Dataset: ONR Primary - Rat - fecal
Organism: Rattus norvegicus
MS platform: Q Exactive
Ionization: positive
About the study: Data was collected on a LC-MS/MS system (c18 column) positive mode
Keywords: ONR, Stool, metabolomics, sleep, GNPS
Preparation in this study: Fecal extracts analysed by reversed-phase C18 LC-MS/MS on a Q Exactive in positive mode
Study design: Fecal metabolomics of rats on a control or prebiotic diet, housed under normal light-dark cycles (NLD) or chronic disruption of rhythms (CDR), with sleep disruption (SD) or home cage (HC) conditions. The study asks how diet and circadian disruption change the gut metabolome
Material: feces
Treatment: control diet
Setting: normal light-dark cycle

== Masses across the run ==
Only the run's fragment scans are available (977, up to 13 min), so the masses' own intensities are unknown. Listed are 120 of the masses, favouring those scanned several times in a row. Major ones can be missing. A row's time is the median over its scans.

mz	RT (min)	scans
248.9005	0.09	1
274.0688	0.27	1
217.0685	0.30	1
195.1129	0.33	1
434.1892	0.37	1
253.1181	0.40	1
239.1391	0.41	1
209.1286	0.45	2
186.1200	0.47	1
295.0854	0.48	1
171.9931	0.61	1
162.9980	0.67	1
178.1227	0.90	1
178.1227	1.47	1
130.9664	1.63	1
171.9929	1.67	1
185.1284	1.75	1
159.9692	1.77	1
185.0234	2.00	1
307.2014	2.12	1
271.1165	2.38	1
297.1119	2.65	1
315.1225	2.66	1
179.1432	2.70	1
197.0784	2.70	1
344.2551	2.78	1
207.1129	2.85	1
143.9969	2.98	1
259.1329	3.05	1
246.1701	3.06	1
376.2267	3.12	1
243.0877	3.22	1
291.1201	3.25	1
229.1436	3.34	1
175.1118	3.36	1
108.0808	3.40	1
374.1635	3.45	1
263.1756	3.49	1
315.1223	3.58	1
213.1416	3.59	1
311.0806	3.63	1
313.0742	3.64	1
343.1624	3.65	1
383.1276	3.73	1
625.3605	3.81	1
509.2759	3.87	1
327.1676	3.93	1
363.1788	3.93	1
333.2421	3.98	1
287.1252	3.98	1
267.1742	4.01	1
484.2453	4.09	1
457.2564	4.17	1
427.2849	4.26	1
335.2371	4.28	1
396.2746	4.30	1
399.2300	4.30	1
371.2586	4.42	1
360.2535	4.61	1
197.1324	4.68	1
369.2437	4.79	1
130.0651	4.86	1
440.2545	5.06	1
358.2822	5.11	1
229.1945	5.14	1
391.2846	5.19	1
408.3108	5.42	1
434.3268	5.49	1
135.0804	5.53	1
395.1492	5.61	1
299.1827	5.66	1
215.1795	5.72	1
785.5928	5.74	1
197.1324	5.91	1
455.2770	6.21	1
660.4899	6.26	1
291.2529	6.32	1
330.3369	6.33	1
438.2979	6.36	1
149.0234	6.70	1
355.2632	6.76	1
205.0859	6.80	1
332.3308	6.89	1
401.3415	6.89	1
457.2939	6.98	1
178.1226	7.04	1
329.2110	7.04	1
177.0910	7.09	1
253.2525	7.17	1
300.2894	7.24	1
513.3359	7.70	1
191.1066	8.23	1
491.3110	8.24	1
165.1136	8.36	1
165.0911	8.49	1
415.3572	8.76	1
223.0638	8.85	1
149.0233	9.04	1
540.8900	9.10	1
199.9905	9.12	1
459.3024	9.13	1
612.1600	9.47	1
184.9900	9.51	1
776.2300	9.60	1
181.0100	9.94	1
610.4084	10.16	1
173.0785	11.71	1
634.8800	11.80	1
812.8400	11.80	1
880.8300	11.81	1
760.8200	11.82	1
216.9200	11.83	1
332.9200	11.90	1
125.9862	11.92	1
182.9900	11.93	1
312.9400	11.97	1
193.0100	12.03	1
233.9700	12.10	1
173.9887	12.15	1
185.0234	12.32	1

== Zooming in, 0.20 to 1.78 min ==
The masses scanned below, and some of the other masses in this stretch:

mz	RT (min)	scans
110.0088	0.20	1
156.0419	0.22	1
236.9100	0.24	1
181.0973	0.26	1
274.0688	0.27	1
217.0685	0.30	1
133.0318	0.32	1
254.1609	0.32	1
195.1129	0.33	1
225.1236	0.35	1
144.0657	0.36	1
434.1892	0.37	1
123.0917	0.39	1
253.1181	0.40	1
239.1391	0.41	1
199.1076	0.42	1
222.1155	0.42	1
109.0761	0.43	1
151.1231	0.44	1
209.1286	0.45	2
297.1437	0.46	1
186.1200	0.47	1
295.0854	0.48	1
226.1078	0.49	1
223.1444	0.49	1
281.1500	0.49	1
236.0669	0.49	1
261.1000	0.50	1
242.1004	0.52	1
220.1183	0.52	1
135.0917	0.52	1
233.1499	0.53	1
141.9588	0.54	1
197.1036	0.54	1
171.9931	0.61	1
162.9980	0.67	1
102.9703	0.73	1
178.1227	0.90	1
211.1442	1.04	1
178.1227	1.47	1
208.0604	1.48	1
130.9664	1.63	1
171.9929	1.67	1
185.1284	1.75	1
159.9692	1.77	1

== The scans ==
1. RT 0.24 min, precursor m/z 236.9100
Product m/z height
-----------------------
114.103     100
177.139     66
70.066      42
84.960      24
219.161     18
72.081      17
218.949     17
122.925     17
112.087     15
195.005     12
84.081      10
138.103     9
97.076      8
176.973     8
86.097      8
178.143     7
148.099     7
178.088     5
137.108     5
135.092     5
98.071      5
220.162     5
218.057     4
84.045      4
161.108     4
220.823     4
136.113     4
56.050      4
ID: No formula scored well. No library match.

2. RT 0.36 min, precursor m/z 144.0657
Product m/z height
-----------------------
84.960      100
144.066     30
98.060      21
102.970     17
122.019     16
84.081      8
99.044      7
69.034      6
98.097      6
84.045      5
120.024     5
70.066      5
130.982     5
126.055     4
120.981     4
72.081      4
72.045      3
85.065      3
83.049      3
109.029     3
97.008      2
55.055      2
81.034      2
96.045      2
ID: Composition C6H10NO3+; not identified further. May be an in-source fragment. Much of the strong signal is not assigned to this ion.

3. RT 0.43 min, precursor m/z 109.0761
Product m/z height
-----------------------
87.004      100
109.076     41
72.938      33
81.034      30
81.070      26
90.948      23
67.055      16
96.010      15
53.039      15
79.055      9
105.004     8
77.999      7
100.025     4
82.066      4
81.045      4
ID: Best ion formula, uncertain: C6H9N2+. May be an in-source fragment. Much of the strong signal is not assigned to this ion.

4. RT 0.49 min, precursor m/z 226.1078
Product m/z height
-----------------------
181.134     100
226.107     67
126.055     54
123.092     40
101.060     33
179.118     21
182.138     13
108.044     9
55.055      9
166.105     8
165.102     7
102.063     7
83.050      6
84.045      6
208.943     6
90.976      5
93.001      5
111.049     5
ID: Best ion formula, uncertain: C11H16NO4+. This scan alone may not settle the call.

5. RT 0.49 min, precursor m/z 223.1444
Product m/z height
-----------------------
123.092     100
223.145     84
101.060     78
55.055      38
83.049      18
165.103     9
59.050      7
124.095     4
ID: Best ion formula, uncertain: C12H19N2O2+.
Annotated peaks: 223.145 C12H19N2O2+ precursor; 165.103 C9H13N2O+ loss of C3H6O; 123.092 C7H11N2+; 101.060 C5H9O2+; 83.049 C5H7O+; 59.050 C3H7O+; 55.055 C4H7+

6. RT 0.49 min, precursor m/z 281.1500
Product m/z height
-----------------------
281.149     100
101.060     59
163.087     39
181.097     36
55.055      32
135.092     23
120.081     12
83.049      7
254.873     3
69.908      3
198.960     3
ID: Best ion formula, uncertain: C14H21N2O4+. Another ion of the same compound would help confirm this.
Annotated peaks: 281.149 C14H21N2O4+ precursor; 181.097 C9H13N2O2+; 163.087 C9H11N2O+; 135.092 C8H11N2+; 120.081 C8H10N+; 101.060 C5H9O2+; 83.049 C5H7O+; 55.055 C4H7+

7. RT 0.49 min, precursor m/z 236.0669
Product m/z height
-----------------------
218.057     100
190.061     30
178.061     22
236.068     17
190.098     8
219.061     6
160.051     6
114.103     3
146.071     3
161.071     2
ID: Likely formula C10H9N3O4 ([M+H]+, ion C10H10N3O4+).
Annotated peaks: 236.068 C10H10N3O4+ precursor; 218.057 C10H8N3O3+ loss of H2O; 190.061 C9H8N3O2+ loss of CH2O2; 178.061 C8H8N3O2+ loss of C2H2O2; 160.051 C8H6N3O+ loss of C2H4O3

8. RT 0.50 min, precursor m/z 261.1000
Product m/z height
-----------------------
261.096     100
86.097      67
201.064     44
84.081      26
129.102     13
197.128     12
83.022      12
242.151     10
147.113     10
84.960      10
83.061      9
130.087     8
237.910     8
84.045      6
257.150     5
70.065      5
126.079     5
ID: Fragments with one fitting formula: 147.113 C6H15N2O2+, 130.087 C6H12NO2+, 86.097 C5H12N+, 84.081 C5H10N+, 84.045 C4H6NO+, 83.061 C4H7N2+, 70.065 C4H8N+. Commonly read as 86.097 (leucine or isoleucine immonium), 84.081 (lysine or pipecolate immonium), though other structures fit. No formula scored well. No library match.

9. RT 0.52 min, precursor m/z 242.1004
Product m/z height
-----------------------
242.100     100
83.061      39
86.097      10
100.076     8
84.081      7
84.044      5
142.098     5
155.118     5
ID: Composition C9H17NNaO5+; not identified further. This scan alone may not settle the call.

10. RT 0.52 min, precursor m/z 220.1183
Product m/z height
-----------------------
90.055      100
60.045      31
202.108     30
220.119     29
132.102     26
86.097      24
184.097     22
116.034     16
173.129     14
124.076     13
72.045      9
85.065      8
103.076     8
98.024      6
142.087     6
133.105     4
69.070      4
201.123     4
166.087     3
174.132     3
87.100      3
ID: Level 3: C9H17NO5 | [M+H]+ | pantothenic acid or isomer | CC(C)(CO)C(O)C(=O)NCCC(=O)O.
Annotated peaks: 220.119 C9H18NO5+ precursor; 202.108 C9H16NO4+ loss of H2O; 184.097 C9H14NO3+ loss of 2 H2O; 166.087 C9H12NO2+ loss of 3 H2O; 142.087 C7H12NO2+ loss of C2H6O3; 124.076 C7H10NO+; 116.034 C4H6NO3+; 103.076 C5H11O2+; 98.024 C4H4NO2+; 90.055 C3H8NO2+; 86.097 C5H12N+; 85.065 C5H9O+; 72.045 C3H6NO+; 69.070 C5H9+

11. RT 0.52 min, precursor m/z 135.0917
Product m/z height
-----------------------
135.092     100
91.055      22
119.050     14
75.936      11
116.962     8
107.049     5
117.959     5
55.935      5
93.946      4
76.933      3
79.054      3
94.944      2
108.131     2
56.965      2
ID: Composition C8H11N2+; not identified further.

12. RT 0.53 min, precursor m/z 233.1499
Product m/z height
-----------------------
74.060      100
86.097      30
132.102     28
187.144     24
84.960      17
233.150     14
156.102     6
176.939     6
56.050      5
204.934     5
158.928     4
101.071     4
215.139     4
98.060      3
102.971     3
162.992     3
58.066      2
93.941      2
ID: Likely formula C10H20N2O4 ([M+H]+, ion C10H21N2O4+). Class: Carboxylic acids and derivatives.
Annotated peaks: 233.150 C10H21N2O4+ precursor; 215.139 C10H19N2O3+ loss of H2O; 187.144 C9H19N2O2+ loss of CH2O2; 156.102 C8H14NO2+ loss of C2H7NO2; 132.102 C6H14NO2+; 101.071 C4H9N2O+; 86.097 C5H12N+; 74.060 C3H8NO+; 56.050 C3H6N+

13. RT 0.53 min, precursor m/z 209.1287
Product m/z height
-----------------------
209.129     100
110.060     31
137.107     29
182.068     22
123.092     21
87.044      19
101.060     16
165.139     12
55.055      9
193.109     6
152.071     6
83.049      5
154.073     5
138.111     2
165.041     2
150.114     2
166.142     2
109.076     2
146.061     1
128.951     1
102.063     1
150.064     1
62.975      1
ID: Best ion formula, uncertain: C11H17N2O2+.
Annotated peaks: 209.129 C11H17N2O2+ precursor; 165.139 C10H17N2+ loss of CO2; 152.071 C8H10NO2+ loss of C3H7N; 146.061 C9H8NO+; 137.107 C8H13N2+ loss of C3H4O2; 123.092 C7H11N2+ loss of C4H6O2; 110.060 C6H8NO+ loss of C5H9NO; 109.076 C6H9N2+; 101.060 C5H9O2+; 87.044 C4H7O2+; 83.049 C5H7O+; 55.055 C4H7+

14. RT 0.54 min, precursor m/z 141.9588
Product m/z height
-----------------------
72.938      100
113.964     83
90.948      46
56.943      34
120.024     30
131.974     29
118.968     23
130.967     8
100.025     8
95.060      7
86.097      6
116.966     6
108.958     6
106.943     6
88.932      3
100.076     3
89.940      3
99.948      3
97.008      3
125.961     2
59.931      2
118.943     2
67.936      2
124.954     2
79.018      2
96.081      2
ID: Likely inorganic or metal-containing ion.

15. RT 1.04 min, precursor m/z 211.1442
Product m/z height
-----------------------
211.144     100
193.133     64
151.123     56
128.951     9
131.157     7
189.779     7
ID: Likely formula C11H18N2O2 ([M+H]+, ion C11H19N2O2+).
Annotated peaks: 211.144 C11H19N2O2+ precursor; 193.133 C11H17N2O+ loss of H2O; 151.123 C9H15N2+ loss of C2H4O2

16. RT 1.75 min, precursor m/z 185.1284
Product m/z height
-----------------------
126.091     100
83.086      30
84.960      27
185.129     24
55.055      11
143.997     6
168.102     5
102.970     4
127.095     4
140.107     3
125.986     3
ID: Likely formula C9H16N2O2 ([M+H]+, ion C9H17N2O2+).
Annotated peaks: 185.129 C9H17N2O2+ precursor; 168.102 C9H14NO2+ loss of NH3; 126.091 C7H12NO+ loss of C2H5NO; 83.086 C6H11+; 55.055 C4H7+

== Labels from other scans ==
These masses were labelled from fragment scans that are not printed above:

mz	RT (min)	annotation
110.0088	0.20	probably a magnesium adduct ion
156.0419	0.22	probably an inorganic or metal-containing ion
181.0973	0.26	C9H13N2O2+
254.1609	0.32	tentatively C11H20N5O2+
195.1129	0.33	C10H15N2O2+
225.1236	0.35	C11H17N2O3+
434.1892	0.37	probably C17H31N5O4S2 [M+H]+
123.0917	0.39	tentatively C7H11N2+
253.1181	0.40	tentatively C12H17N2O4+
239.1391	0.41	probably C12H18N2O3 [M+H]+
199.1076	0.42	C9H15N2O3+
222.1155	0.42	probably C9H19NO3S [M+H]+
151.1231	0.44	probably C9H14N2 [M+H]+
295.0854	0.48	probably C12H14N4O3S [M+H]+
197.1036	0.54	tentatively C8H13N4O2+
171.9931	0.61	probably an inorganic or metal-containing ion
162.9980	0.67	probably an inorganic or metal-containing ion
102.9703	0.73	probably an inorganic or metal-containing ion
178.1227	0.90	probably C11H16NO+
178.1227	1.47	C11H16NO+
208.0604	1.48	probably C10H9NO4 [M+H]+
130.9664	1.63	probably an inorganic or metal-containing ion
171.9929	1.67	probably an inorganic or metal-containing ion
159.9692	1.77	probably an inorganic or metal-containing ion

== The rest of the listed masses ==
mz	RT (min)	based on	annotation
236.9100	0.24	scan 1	not assigned
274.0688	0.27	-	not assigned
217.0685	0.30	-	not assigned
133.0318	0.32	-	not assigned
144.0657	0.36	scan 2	probably C6H10NO3+ (the spectrum may be mixed)
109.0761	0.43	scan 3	tentatively C6H9N2+ (the spectrum may be mixed)
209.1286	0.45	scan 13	tentatively C11H17N2O2+
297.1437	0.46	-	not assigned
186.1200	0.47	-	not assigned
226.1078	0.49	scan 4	tentatively C11H16NO4+
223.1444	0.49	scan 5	tentatively C12H19N2O2+
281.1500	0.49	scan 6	tentatively C14H21N2O4+
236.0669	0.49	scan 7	probably C10H9N3O4 [M+H]+
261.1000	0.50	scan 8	not assigned
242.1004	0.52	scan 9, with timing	probably [M+Na]+ of the molecule that gives 220.1183 (tentatively pantothenic acid or an isomer)
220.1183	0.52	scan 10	tentatively pantothenic acid or an isomer, C9H17NO5 [M+H]+
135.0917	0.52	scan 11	probably C8H11N2+
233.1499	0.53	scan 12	probably C10H20N2O4 [M+H]+
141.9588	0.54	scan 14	probably an inorganic or metal-containing ion
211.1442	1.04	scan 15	probably C11H18N2O2 [M+H]+
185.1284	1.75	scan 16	probably C9H16N2O2 [M+H]+

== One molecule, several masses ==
- At 0.52 min, 2 masses probably come from one molecule, tentatively pantothenic acid or an isomer (C9H17NO5): 220.1183 [M+H]+ and 242.1004 [M+Na]+.